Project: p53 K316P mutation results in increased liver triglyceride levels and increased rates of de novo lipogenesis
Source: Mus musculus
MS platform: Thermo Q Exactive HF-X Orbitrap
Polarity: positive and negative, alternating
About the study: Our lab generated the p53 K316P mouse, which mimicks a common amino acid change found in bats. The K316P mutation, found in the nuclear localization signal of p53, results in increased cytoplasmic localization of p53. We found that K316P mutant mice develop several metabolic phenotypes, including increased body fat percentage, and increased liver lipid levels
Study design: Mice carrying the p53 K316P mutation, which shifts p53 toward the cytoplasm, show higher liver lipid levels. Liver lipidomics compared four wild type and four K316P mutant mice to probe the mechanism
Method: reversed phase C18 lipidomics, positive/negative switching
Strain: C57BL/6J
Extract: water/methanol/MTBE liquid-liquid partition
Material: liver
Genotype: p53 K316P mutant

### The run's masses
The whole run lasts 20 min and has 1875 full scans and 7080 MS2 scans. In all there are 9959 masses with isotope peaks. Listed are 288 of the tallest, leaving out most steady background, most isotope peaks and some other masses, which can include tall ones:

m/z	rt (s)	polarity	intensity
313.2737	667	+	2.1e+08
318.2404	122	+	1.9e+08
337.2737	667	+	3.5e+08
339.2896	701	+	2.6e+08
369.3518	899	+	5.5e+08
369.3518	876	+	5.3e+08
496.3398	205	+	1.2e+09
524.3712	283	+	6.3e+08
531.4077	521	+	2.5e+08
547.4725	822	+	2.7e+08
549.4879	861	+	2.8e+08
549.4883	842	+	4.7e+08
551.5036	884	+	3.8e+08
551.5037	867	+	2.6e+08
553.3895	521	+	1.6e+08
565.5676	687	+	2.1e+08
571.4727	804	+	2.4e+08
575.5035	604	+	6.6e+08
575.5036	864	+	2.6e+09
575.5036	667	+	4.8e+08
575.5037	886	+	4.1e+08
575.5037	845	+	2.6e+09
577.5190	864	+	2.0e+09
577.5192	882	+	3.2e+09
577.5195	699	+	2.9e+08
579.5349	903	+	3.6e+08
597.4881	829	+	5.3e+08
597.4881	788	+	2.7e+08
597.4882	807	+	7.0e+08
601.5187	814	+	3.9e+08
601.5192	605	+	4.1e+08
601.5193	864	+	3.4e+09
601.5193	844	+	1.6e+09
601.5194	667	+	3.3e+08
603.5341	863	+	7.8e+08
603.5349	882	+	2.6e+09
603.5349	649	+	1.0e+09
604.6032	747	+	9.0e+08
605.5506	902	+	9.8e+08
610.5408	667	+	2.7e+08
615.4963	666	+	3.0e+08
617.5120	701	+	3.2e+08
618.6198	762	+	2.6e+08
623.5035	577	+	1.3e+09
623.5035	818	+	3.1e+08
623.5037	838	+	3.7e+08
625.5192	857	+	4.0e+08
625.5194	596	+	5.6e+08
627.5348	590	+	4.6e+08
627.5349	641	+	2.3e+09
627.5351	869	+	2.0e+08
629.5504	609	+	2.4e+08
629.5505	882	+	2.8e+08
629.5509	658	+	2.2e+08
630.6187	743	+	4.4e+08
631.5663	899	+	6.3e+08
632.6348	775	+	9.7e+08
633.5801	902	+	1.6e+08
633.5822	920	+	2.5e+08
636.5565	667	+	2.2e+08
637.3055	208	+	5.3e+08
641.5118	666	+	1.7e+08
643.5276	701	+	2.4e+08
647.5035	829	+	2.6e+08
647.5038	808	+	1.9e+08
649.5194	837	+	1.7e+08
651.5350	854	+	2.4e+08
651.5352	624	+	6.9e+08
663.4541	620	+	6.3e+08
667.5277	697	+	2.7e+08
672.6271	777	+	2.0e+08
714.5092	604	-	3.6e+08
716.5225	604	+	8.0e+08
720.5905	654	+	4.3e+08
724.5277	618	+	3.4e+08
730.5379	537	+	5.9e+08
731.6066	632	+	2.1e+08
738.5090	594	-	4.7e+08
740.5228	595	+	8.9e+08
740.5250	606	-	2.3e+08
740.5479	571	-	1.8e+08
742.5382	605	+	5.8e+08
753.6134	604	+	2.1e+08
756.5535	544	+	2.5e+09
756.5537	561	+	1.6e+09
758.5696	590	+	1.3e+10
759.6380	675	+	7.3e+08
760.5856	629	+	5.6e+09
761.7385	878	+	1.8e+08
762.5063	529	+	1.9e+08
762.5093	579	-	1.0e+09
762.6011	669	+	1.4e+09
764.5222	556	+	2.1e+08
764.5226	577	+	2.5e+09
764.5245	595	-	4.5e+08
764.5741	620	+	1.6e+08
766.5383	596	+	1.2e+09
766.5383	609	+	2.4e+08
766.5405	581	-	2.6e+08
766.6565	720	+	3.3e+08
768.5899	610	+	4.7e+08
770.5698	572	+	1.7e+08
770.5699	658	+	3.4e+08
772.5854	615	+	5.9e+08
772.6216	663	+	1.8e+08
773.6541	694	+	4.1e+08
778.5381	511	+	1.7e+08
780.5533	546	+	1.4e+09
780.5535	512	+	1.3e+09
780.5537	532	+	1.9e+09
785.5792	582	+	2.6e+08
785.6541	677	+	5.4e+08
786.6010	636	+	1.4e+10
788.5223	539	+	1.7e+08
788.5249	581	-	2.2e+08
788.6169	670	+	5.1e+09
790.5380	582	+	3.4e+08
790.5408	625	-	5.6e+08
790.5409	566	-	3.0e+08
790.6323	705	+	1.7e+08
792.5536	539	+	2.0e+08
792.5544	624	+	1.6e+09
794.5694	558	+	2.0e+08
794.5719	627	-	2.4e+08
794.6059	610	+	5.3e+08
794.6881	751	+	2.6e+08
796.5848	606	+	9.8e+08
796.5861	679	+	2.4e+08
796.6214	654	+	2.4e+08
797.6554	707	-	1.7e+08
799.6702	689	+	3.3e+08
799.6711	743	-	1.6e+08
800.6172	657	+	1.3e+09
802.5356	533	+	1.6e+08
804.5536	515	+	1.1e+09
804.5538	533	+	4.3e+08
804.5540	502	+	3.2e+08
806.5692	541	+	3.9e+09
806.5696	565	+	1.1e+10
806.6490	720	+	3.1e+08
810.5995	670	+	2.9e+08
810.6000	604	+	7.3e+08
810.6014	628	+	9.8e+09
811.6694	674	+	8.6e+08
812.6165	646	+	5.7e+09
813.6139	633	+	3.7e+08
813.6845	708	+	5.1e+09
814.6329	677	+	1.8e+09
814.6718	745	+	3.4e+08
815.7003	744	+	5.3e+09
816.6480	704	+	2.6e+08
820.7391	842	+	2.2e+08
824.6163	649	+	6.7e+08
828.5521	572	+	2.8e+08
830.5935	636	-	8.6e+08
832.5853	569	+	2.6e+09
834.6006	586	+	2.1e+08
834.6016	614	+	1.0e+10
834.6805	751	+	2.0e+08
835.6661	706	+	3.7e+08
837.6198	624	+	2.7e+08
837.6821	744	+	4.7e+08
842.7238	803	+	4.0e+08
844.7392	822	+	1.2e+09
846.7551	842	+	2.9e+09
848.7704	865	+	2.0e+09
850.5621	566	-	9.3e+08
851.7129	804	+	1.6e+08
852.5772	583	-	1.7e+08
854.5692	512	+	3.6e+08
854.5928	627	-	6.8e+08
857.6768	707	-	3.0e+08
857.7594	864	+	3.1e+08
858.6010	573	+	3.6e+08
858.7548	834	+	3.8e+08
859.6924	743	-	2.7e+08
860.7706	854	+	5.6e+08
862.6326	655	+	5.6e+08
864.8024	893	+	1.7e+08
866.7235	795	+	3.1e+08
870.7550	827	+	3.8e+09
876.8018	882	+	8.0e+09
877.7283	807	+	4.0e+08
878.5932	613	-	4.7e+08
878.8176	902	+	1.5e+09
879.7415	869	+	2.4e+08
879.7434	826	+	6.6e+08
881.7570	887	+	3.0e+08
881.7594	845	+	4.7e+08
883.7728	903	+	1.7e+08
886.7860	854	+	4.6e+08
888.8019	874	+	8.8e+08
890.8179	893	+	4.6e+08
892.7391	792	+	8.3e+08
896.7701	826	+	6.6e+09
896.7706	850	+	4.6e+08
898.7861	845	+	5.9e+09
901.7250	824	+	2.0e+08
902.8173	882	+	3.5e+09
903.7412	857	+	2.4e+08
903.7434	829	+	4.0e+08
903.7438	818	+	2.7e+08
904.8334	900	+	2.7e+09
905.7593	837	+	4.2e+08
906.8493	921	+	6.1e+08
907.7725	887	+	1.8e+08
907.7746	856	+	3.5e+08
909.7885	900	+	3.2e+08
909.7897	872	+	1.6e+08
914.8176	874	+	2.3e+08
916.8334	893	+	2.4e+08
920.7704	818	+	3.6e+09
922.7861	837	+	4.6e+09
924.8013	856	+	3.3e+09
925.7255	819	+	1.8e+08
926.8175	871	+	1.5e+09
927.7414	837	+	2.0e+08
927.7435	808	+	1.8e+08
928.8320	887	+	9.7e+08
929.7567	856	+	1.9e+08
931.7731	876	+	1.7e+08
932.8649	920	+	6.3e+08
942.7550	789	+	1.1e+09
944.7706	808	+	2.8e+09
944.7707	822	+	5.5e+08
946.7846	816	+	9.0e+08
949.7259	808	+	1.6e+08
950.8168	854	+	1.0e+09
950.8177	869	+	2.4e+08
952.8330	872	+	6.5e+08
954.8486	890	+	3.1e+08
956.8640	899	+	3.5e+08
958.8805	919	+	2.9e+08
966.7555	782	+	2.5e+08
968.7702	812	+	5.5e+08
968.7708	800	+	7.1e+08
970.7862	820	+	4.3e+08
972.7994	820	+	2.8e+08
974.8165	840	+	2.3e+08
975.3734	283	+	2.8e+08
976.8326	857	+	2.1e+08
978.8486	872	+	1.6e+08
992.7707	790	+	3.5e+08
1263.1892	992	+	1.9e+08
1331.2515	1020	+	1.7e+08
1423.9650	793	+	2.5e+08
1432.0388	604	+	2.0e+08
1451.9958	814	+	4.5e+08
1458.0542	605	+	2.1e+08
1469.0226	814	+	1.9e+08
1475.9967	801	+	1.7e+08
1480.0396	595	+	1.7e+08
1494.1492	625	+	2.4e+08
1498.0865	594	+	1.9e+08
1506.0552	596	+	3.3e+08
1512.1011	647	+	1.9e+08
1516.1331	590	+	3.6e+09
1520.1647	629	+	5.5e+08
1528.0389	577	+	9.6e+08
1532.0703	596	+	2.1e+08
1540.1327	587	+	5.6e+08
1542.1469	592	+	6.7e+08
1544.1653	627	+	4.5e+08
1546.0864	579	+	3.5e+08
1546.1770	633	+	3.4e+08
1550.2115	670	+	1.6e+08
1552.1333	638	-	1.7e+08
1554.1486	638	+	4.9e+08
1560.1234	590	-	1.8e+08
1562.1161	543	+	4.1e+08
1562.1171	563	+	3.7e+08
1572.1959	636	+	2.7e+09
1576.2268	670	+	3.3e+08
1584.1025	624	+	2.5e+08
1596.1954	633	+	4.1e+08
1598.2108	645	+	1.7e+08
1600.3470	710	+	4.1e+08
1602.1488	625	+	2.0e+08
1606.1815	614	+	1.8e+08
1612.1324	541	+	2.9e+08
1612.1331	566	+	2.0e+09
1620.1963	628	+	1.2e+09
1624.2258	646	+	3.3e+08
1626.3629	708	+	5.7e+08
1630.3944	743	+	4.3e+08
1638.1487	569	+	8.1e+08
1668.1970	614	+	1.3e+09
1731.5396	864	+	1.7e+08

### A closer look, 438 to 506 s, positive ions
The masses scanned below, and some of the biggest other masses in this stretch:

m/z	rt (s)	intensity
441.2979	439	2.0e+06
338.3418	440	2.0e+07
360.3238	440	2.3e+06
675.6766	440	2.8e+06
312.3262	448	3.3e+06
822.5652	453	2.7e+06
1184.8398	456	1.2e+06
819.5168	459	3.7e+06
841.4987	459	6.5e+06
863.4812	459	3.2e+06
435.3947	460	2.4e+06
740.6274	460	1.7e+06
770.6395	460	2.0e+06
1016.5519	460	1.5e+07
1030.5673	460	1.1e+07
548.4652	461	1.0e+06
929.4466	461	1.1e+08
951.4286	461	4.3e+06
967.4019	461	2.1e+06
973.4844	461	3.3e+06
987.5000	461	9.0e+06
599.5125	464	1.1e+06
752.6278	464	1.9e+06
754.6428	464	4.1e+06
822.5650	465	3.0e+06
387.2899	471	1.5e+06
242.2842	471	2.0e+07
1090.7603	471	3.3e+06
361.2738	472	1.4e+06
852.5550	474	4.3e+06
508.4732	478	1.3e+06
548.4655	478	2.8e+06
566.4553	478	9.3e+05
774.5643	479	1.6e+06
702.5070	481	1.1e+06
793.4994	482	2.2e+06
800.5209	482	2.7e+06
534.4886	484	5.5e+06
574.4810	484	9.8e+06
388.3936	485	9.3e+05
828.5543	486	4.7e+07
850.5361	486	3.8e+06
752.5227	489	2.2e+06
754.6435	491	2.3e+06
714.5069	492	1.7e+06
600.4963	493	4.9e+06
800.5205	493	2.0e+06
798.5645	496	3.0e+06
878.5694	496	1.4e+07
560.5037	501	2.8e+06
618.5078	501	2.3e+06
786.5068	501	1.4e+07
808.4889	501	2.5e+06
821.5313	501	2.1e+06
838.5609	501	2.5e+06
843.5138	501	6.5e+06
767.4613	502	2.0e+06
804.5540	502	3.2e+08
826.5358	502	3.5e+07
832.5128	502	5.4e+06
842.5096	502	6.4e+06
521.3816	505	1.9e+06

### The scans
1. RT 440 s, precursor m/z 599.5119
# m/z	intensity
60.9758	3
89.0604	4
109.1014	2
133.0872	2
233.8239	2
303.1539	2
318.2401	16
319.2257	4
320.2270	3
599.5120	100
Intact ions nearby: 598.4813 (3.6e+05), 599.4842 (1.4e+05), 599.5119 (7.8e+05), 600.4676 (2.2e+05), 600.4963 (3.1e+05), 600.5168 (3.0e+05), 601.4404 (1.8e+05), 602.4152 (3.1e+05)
Low-mass fragments fit 109.1014 C8H13+, 89.0604 C4H9O2+. Often a marker: 89.0604 (polyethylene glycol unit); isomers are possible.

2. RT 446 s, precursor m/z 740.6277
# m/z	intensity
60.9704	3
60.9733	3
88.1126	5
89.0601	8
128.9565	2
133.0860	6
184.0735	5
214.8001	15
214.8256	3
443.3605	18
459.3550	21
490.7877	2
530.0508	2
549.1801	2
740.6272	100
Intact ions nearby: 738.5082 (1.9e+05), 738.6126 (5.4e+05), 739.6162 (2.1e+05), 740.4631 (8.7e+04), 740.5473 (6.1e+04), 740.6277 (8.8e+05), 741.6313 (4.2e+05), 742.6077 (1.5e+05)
Low-mass fragments fit 89.0601 C4H9O2+, 88.1126 C5H14N+. Often a marker: 89.0601 (polyethylene glycol unit); isomers are possible.

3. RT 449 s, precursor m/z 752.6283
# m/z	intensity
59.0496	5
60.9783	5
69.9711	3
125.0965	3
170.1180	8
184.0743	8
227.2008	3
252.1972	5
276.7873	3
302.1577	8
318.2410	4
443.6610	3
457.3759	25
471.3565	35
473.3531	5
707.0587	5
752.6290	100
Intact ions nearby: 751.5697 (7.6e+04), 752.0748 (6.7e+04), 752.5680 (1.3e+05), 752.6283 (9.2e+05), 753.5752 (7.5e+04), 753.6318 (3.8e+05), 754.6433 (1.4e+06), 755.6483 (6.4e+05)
Low-mass fragments fit 125.0965 C8H13O+, 59.0496 C3H7O+.

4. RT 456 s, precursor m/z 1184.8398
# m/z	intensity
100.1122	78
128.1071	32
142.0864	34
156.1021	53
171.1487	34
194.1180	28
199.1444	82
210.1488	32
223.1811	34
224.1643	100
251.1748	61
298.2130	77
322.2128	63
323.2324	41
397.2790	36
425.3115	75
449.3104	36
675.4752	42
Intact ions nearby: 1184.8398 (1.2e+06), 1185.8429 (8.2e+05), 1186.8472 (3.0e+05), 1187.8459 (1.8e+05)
[M+H]+ of C62H109N11O11; a weak lead is CC=CCC(C)C=C1C(=O)NC(CC)C(=O)N(C)CC(=O)N(C)C(CC(C)C)C(=O)NC(C(C)C)C(=O)N(C)C(CC(C)C)C(=O)NC(C)C(=O)NC(C)C(=O)N(C)C(CC(C)C)C(=O)N(C)C(CC(C)C)C(=O)N(C)C(C(C)C)C(=O)N1C or something close to it.
Peak formulas, by exact mass:
  m/z 100.1122 C6H14N+
  m/z 128.1071 C7H14NO+
  m/z 142.0864 C7H12NO2+
  m/z 156.1021 C8H14NO2+
  m/z 194.1180 C11H16NO2+
  m/z 199.1444 C10H19N2O2+
  m/z 210.1488 C12H20NO2+
  m/z 223.1811 C13H23N2O+
  m/z 298.2130 C15H28N3O3+
  m/z 322.2128 C17H28N3O3+
  m/z 323.2324 C14H27N8O+
Ranked candidates:
  CC=CCC(C)C=C1C(=O)NC(CC)C(=O)N(C)CC(=O)N(C)C(CC(C)C)C(=O)NC(C(C)C)C(=O)N(C)C(CC(C)C)C(=O)NC(C)C(=O)NC(C)C(=O)N(C)C(CC(C)C)C(=O)N(C)C(CC(C)C)C(=O)N(C)C(C(C)C)C(=O)N1C as [M+H]+ 21%
  CC=CCC(C)C1CC(C)C2C(=O)N(C)C1C(=O)NC(CC)C(=O)N(C)CC(=O)N(C)C(CC(C)C)C(=O)NC(C(C)C)C(=O)N(C)C(CC(C)C)C(=O)NC(C)C(=O)NC(C)C(=O)N(C)C(CC(C)C)C(=O)N(C)C(CC(C)C)C(=O)N2C as [M+H]+ 5%
  Isocyclosporin A, CC=CCC(C)C1OC(=O)C(C(C)C)N(C)C(=O)C(CC(C)C)N(C)C(=O)C(CC(C)C)N(C)C(=O)C(C)NC(=O)C(C)NC(=O)C(CC(C)C)N(C)C(=O)C(C(C)C)NC(=O)C(CC(C)C)N(C)C(=O)CN(C)C(=O)C(CC)NC(=O)C1NC as [M+H-H2O]+ 3%
  something else 71%

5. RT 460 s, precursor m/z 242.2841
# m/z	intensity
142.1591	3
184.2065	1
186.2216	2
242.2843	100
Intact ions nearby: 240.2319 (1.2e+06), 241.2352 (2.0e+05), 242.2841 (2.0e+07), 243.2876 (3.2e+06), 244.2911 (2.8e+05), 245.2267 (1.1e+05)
[M]+ of C16H36N; probably Tetrabutylammonium, CCCC[N+](CCCC)(CCCC)CCCC or a near isomer. Likely class: Organonitrogen compounds.
Peak formulas, by exact mass:
  m/z 142.1591 C9H20N+
  m/z 184.2065 C12H26N+ (loss of C4H10)
  m/z 186.2216 C12H28N+ (loss of C4H8)
  m/z 242.2843 C16H36N+ precursor
Ranked candidates for C16H36N [M]+:
  Tetrabutylammonium, CCCC[N+](CCCC)(CCCC)CCCC 48%
  something else 52%

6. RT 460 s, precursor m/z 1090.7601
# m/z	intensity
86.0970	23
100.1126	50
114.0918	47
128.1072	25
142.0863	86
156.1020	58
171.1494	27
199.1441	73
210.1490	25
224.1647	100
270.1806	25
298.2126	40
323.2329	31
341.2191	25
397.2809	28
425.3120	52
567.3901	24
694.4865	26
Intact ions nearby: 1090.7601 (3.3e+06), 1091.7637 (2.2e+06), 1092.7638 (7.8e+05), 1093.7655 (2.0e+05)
Likely formula C55H99N11O11 ([M+H]+, ion C55H100N11O11+).
Peak formulas, by exact mass:
  m/z 86.0970 C5H12N+
  m/z 100.1126 C6H14N+
  m/z 114.0918 C6H12NO+
  m/z 128.1072 C7H14NO+
  m/z 142.0863 C7H12NO2+
  m/z 156.1020 C8H14NO2+
  m/z 171.1494 C9H19N2O+
  m/z 199.1441 C10H19N2O2+
  m/z 210.1490 C12H20NO2+
  m/z 224.1647 C13H22NO2+
Ranked candidates for C55H99N11O11 [M+H]+:
  CCC1NC(=O)CN(C)C(=O)C(C(C)C)N(C)C(=O)C(CC(C)C)N(C)C(=O)C(CC(C)C)N(C)C(=O)C(C)NC(=O)C(C)NC(=O)C(CC(C)C)N(C)C(=O)C(C(C)C)NC(=O)C(CC(C)C)N(C)C(=O)CN(C)C1=O 17%
  something else 83%

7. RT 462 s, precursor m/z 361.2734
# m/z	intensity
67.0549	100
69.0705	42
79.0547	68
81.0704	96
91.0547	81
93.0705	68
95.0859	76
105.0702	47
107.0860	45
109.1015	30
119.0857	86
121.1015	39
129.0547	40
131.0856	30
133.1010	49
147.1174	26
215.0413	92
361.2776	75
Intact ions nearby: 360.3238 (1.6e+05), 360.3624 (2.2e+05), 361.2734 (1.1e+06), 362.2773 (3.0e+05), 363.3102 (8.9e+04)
Low-mass fragments fit 147.1174 C11H15+, 133.1010 C10H13+, 131.0856 C10H11+, 121.1015 C9H13+, 119.0857 C9H11+, 109.1015 C8H13+, 107.0860 C8H11+, 105.0702 C8H9+, 95.0859 C7H11+, 93.0705 C7H9+, 91.0547 C7H7+, 81.0704 C6H9+, 79.0547 C6H7+, 69.0705 C5H9+, 67.0549 C5H7+. Often a marker: 91.0547 (benzyl or tropylium); isomers are possible.

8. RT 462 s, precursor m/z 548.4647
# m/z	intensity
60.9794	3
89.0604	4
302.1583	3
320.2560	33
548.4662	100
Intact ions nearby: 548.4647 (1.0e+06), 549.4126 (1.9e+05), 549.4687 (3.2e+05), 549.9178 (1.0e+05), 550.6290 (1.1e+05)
Likely formula C32H63NO4 ([M+Na]+, ion C32H63NNaO4+).
Peak formulas, by exact mass:
  m/z 320.2560 C18H35NNaO2+
  m/z 548.4662 C32H63NNaO4+ precursor
Ranked candidates for C32H63NO4 [M+Na]+:
  CCCCCCCCCCCCCC(=O)OC(CCCCCCCCCCC)CC(=O)NCCCCO 7%
  2-(2-tetradecanoyloxyethylamino)ethyl tetradecanoate, CCCCCCCCCCCCCC(=O)OCCNCCOC(=O)CCCCCCCCCCCCC 4%
  something else 89%

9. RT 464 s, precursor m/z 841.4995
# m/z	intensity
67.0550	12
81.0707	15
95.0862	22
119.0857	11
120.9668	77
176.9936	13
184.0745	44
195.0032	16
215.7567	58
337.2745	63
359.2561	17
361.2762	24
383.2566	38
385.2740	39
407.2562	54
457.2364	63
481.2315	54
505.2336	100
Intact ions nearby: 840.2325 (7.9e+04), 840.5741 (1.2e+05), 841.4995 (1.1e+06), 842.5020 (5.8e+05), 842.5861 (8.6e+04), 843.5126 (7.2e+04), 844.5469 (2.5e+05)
Low-mass fragments fit 119.0857 C9H11+, 95.0862 C7H11+, 81.0707 C6H9+, 67.0550 C5H7+.

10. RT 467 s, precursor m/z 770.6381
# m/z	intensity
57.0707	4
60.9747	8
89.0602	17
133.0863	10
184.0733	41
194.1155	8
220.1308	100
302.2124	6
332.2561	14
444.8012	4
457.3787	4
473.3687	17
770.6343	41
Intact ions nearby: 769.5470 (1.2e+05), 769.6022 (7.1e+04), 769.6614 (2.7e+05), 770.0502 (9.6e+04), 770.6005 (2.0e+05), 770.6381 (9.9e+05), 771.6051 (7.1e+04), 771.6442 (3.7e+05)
Low-mass fragments fit 133.0863 C6H13O3+, 89.0602 C4H9O2+. Often a marker: 89.0602 (polyethylene glycol unit); isomers are possible.

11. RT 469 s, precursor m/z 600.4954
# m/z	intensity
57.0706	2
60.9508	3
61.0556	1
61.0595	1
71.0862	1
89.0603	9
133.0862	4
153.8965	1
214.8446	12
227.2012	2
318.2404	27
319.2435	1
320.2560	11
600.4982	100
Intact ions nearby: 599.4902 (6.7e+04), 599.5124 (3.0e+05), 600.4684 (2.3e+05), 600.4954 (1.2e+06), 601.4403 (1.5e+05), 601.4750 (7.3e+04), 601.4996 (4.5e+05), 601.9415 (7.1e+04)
Low-mass fragments fit 133.0862 C6H13O3+, 89.0603 C4H9O2+, 71.0862 C5H11+, 57.0706 C4H9+. Often a marker: 133.0862 (polyethylene glycol unit), 89.0603 (polyethylene glycol unit); isomers are possible.

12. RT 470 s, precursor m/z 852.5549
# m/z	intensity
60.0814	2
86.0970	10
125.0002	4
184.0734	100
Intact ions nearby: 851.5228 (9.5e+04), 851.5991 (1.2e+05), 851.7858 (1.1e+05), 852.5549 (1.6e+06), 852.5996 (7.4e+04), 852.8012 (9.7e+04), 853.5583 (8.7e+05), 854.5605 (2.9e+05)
Lipid: PC 42:11 (C50H78NO8P, [M+H]+).
Peak formulas, by exact mass:
  m/z 86.0970 C5H12N+
  m/z 125.0002 C2H6O4P+
  m/z 184.0734 C5H15NO4P+

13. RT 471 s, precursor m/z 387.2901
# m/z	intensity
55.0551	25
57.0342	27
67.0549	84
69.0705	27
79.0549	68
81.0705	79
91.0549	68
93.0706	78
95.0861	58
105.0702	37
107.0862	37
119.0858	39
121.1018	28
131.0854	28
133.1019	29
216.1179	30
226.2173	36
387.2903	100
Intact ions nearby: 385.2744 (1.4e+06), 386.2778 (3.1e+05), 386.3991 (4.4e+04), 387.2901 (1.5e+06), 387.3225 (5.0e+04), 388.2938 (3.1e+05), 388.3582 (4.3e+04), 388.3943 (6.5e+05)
Tentatively the lipid MG 22:5 (C25H40O4, [M+H-H2O]+).
Peak formulas, by exact mass:
  m/z 55.0551 C4H7+
  m/z 57.0342 C3H5O+
  m/z 67.0549 C5H7+
  m/z 69.0705 C5H9+
  m/z 79.0549 C6H7+
  m/z 81.0705 C6H9+
  m/z 91.0549 C7H7+
  m/z 93.0706 C7H9+
  m/z 95.0861 C7H11+
  m/z 105.0702 C8H9+
  m/z 107.0862 C8H11+
  m/z 119.0858 C9H11+
  m/z 121.1018 C9H13+
  m/z 131.0854 C10H11+
  m/z 133.1019 C10H13+
  m/z 387.2903 C25H39O3+ precursor

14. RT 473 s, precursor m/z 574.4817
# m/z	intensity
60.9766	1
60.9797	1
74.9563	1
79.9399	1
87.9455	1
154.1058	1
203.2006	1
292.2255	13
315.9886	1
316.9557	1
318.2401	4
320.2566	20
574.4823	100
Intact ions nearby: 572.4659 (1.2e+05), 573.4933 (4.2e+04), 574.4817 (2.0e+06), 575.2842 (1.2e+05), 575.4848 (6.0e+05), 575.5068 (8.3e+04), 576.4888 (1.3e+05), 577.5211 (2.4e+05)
Ranked ion formulas (unconfirmed): C34H65NNaO4+, score 0.09.

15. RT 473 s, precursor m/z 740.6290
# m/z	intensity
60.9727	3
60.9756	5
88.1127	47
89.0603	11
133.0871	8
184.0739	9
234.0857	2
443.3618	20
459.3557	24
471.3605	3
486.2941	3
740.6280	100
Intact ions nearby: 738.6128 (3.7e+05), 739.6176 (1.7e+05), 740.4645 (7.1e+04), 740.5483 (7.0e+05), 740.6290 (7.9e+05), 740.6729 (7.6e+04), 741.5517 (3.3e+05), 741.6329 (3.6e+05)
Low-mass fragments fit 133.0871 C6H13O3+, 89.0603 C4H9O2+, 88.1127 C5H14N+. Often a marker: 133.0871 (polyethylene glycol unit), 89.0603 (polyethylene glycol unit); isomers are possible. The spectrum may be mixed.

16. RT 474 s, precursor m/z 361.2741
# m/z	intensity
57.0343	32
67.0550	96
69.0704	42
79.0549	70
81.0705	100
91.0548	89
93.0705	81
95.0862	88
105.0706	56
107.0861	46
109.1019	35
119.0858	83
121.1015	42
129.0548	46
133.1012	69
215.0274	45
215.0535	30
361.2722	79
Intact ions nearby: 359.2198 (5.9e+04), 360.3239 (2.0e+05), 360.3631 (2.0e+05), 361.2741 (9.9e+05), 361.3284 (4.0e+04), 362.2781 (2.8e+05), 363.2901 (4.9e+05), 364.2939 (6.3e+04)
C23H36O3, [M+H]+: *OCC1CO1 with * = one 20:4 acyl chain or an isomer (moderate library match).
Peak formulas, by exact mass:
  m/z 79.0549 C6H7+
  m/z 81.0705 C6H9+
  m/z 91.0548 C7H7+
  m/z 93.0705 C7H9+
  m/z 95.0862 C7H11+
  m/z 105.0706 C8H9+
  m/z 107.0861 C8H11+
  m/z 109.1019 C8H13+
  m/z 119.0858 C9H11+
  m/z 121.1015 C9H13+
  m/z 129.0548 C6H9O3+
  m/z 133.1012 C10H13+
  m/z 361.2722 C23H37O3+ precursor

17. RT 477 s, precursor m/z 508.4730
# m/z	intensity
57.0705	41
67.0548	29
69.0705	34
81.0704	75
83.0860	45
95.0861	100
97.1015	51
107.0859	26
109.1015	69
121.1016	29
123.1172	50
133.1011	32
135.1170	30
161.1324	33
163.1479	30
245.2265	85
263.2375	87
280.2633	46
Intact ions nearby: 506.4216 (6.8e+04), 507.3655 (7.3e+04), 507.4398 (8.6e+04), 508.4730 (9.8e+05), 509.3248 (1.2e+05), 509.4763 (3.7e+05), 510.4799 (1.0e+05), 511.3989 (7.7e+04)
Precursor ion composition C32H62NO3+; no structure assigned.
Peak formulas, by exact mass:
  m/z 57.0705 C4H9+
  m/z 67.0548 C5H7+
  m/z 69.0705 C5H9+
  m/z 81.0704 C6H9+
  m/z 83.0860 C6H11+
  m/z 95.0861 C7H11+
  m/z 97.1015 C7H13+
  m/z 107.0859 C8H11+
  m/z 109.1015 C8H13+
  m/z 121.1016 C9H13+
  m/z 123.1172 C9H15+
  m/z 133.1011 C10H13+
  m/z 135.1170 C10H15+
  m/z 161.1324 C12H17+
  m/z 163.1479 C12H19+
  m/z 245.2265 C18H29+
  m/z 263.2375 C18H31O+
  m/z 280.2633 C18H34NO+

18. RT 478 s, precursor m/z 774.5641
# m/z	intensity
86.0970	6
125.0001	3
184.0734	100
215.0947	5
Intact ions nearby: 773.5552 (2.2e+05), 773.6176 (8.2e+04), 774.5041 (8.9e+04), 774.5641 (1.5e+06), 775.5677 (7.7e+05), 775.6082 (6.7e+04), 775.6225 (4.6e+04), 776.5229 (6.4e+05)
Composition C42H81NO9P+; not identified further. Likely class: Glycerophospholipids.
Peak formulas, by exact mass:
  m/z 86.0970 C5H12N+
  m/z 184.0734 C5H15NO4P+

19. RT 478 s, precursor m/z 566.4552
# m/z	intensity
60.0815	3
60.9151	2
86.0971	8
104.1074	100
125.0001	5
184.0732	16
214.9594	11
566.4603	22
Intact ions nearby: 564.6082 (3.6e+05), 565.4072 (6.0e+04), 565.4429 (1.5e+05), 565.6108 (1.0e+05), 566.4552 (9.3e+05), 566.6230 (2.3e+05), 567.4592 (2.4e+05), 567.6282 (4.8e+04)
Composition C30H65NO6P+; not identified further. Likely class: Glycerophospholipids.
Peak formulas, by exact mass:
  m/z 86.0971 C5H12N+
  m/z 104.1074 C5H14NO+
  m/z 125.0001 C2H6O4P+
  m/z 184.0732 C5H15NO4P+
  m/z 566.4603 C30H65NO6P+ precursor

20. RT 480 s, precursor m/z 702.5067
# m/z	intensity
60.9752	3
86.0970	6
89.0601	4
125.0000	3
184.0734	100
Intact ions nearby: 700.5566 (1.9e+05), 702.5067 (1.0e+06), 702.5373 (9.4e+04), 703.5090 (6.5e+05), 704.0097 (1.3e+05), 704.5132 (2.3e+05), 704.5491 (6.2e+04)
PC 30:2, C38H72NO8P, [M+H]+; phosphatidylcholine by its class-specific fragments.
Peak formulas, by exact mass:
  m/z 86.0970 C5H12N+
  m/z 184.0734 C5H15NO4P+

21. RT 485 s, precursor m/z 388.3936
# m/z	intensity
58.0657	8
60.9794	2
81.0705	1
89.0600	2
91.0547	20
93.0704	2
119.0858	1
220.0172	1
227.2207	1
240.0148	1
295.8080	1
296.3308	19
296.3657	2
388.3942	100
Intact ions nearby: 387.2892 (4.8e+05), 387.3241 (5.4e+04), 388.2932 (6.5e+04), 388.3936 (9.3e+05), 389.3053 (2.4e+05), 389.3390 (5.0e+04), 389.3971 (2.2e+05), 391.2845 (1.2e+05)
Low-mass fragments fit 119.0858 C9H11+, 93.0704 C7H9+, 91.0547 C7H7+, 89.0600 C4H9O2+, 81.0705 C6H9+, 58.0657 C3H8N+. Often a marker: 91.0547 (benzyl or tropylium); isomers are possible.

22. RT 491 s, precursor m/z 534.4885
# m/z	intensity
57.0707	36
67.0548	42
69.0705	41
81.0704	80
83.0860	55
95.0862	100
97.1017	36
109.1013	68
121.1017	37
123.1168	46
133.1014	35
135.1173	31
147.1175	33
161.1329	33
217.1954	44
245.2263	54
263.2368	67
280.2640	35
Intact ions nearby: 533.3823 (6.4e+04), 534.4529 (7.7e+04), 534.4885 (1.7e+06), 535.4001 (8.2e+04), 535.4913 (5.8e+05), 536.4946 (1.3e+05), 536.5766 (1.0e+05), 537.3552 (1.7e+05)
The ion is best explained as C34H64NO3+.
Peak formulas, by exact mass:
  m/z 57.0707 C4H9+
  m/z 67.0548 C5H7+
  m/z 69.0705 C5H9+
  m/z 81.0704 C6H9+
  m/z 83.0860 C6H11+
  m/z 95.0862 C7H11+
  m/z 97.1017 C7H13+
  m/z 109.1013 C8H13+
  m/z 121.1017 C9H13+
  m/z 123.1168 C9H15+
  m/z 133.1014 C10H13+
  m/z 135.1173 C10H15+
  m/z 147.1175 C11H15+
  m/z 161.1329 C12H17+
  m/z 217.1954 C16H25+
  m/z 245.2263 C18H29+
  m/z 263.2368 C18H31O+
  m/z 280.2640 C18H34NO+

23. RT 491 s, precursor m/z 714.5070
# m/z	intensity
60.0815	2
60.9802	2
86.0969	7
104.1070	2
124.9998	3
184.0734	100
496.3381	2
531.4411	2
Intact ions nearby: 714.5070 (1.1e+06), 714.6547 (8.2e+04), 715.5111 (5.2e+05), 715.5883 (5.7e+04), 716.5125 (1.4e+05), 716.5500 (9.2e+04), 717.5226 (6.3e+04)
Tentative composition C39H73NO8P+.
Peak formulas, by exact mass:
  m/z 86.0969 C5H12N+
  m/z 184.0734 C5H15NO4P+

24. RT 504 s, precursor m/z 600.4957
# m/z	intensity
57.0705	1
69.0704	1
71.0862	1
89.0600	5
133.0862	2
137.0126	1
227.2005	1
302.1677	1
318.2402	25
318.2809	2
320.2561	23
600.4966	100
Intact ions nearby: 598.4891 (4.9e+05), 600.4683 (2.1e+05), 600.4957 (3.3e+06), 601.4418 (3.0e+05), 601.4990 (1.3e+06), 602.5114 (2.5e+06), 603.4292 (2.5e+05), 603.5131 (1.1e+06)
Low-mass fragments fit 89.0600 C4H9O2+, 57.0705 C4H9+. Often a marker: 89.0600 (polyethylene glycol unit); isomers are possible. Ranked ion formulas (unconfirmed): C33H66N3O6+, score 0.22.

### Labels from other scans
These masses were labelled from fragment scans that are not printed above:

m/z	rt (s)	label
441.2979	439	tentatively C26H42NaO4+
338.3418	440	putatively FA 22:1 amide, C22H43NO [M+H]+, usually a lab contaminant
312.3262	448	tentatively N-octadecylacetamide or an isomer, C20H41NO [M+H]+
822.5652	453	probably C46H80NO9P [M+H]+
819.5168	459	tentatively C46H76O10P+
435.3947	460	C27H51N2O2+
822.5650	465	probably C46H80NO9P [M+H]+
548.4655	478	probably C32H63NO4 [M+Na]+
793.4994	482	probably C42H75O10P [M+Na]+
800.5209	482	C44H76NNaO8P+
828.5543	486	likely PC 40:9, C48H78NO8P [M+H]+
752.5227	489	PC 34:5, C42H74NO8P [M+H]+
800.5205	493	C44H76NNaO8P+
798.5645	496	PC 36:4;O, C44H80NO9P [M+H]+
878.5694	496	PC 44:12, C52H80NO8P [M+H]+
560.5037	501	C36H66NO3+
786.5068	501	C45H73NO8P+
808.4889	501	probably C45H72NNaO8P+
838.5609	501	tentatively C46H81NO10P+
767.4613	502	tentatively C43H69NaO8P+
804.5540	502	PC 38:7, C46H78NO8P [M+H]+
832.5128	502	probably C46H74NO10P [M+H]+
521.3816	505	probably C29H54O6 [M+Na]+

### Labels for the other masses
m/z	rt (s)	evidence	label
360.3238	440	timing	probably [M+Na]+ of the molecule that gives 338.3418 (putatively FA 22:1 amide), usually a lab contaminant
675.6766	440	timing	probably [2M+H]+ of the molecule that gives 338.3418 (putatively FA 22:1 amide), usually a lab contaminant
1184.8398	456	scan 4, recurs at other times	tentatively CC=CCC(C)C=C1C(=O)NC(CC)C(=O)N(C)CC(=O)N(C)C(CC(C)C)C(=O)NC(C(C)C)C(=O)N(C)C(CC(C)C)C(=O)NC(C)C(=O)NC(C)C(=O)N(C)C(CC(C)C)C(=O)N(C)C(CC(C)C)C(=O)N(C)C(C(C)C)C(=O)N1C or an isomer, C62H109N11O11 [M+H]+ (perhaps background, or a peak's tail)
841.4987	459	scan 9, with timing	probably [M+Na]+ of the molecule that gives 819.5168 (tentatively C46H75O10P)
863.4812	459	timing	probably [M+2Na-H]+ of the molecule that gives 819.5168 (tentatively C46H75O10P)
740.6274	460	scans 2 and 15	unlabelled
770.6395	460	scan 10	unlabelled
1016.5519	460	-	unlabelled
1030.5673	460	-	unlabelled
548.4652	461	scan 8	probably C32H63NO4 [M+Na]+
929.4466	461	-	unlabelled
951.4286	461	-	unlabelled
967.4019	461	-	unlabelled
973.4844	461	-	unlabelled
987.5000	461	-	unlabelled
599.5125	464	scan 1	unlabelled
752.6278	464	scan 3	unlabelled
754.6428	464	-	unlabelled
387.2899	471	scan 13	tentatively MG 22:5, C25H40O4 [M+H-H2O]+
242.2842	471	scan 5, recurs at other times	likely Tetrabutylammonium or an isomer, C16H36N [M]+, usually a lab contaminant (perhaps background, or a peak's tail)
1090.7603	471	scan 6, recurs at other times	probably C55H99N11O11 [M+H]+ (perhaps background, or a peak's tail)
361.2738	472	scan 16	probably C23H36O3 [M+H]+, usually a lab contaminant
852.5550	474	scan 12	PC 42:11, C50H78NO8P [M+H]+
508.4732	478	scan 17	C32H62NO3+
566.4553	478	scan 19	C30H65NO6P+
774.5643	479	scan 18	C42H81NO9P+
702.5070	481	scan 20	PC 30:2, C38H72NO8P [M+H]+
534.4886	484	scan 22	C34H64NO3+
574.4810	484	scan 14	unlabelled
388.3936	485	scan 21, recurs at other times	unlabelled (perhaps background, or a peak's tail)
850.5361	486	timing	probably [M+Na]+ of the molecule that gives 828.5543 (likely PC 40:9)
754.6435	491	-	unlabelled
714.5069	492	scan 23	tentatively C39H73NO8P+
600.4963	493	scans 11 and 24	unlabelled
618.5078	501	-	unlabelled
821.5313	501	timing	probably [M+H]+ of the molecule that gives 838.5609 (tentatively C46H77O10P)
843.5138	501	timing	probably [M+Na]+ of the molecule that gives 838.5609 (tentatively C46H77O10P)
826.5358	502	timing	probably [M+Na]+ of the molecule that gives 804.5540 (PC 38:7)
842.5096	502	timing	probably [M+K]+ of the molecule that gives 804.5540 (PC 38:7)

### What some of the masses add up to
- At 440 s, 3 masses probably come from one molecule, putatively FA 22:1 amide (C22H43NO), usually a lab contaminant: 338.3418 [M+H]+, 360.3238 [M+Na]+ and 675.6766 [2M+H]+.
- At 459 s, 3 masses probably come from one molecule, C46H75O10P: 819.5168 [M+H]+, 841.4987 [M+Na]+ and 863.4812 [M+2Na-H]+.
- At 486 s, 2 masses probably come from one molecule, likely PC 40:9 (C48H78NO8P): 828.5543 [M+H]+ and 850.5361 [M+Na]+.
- At 501 s, 3 masses probably come from one molecule, C46H77O10P: 838.5609 [M+NH4]+, 821.5313 [M+H]+ and 843.5138 [M+Na]+.
- At 502 s, 3 masses probably come from one molecule, PC 38:7 (C46H78NO8P): 804.5540 [M+H]+, 826.5358 [M+Na]+ and 842.5096 [M+K]+.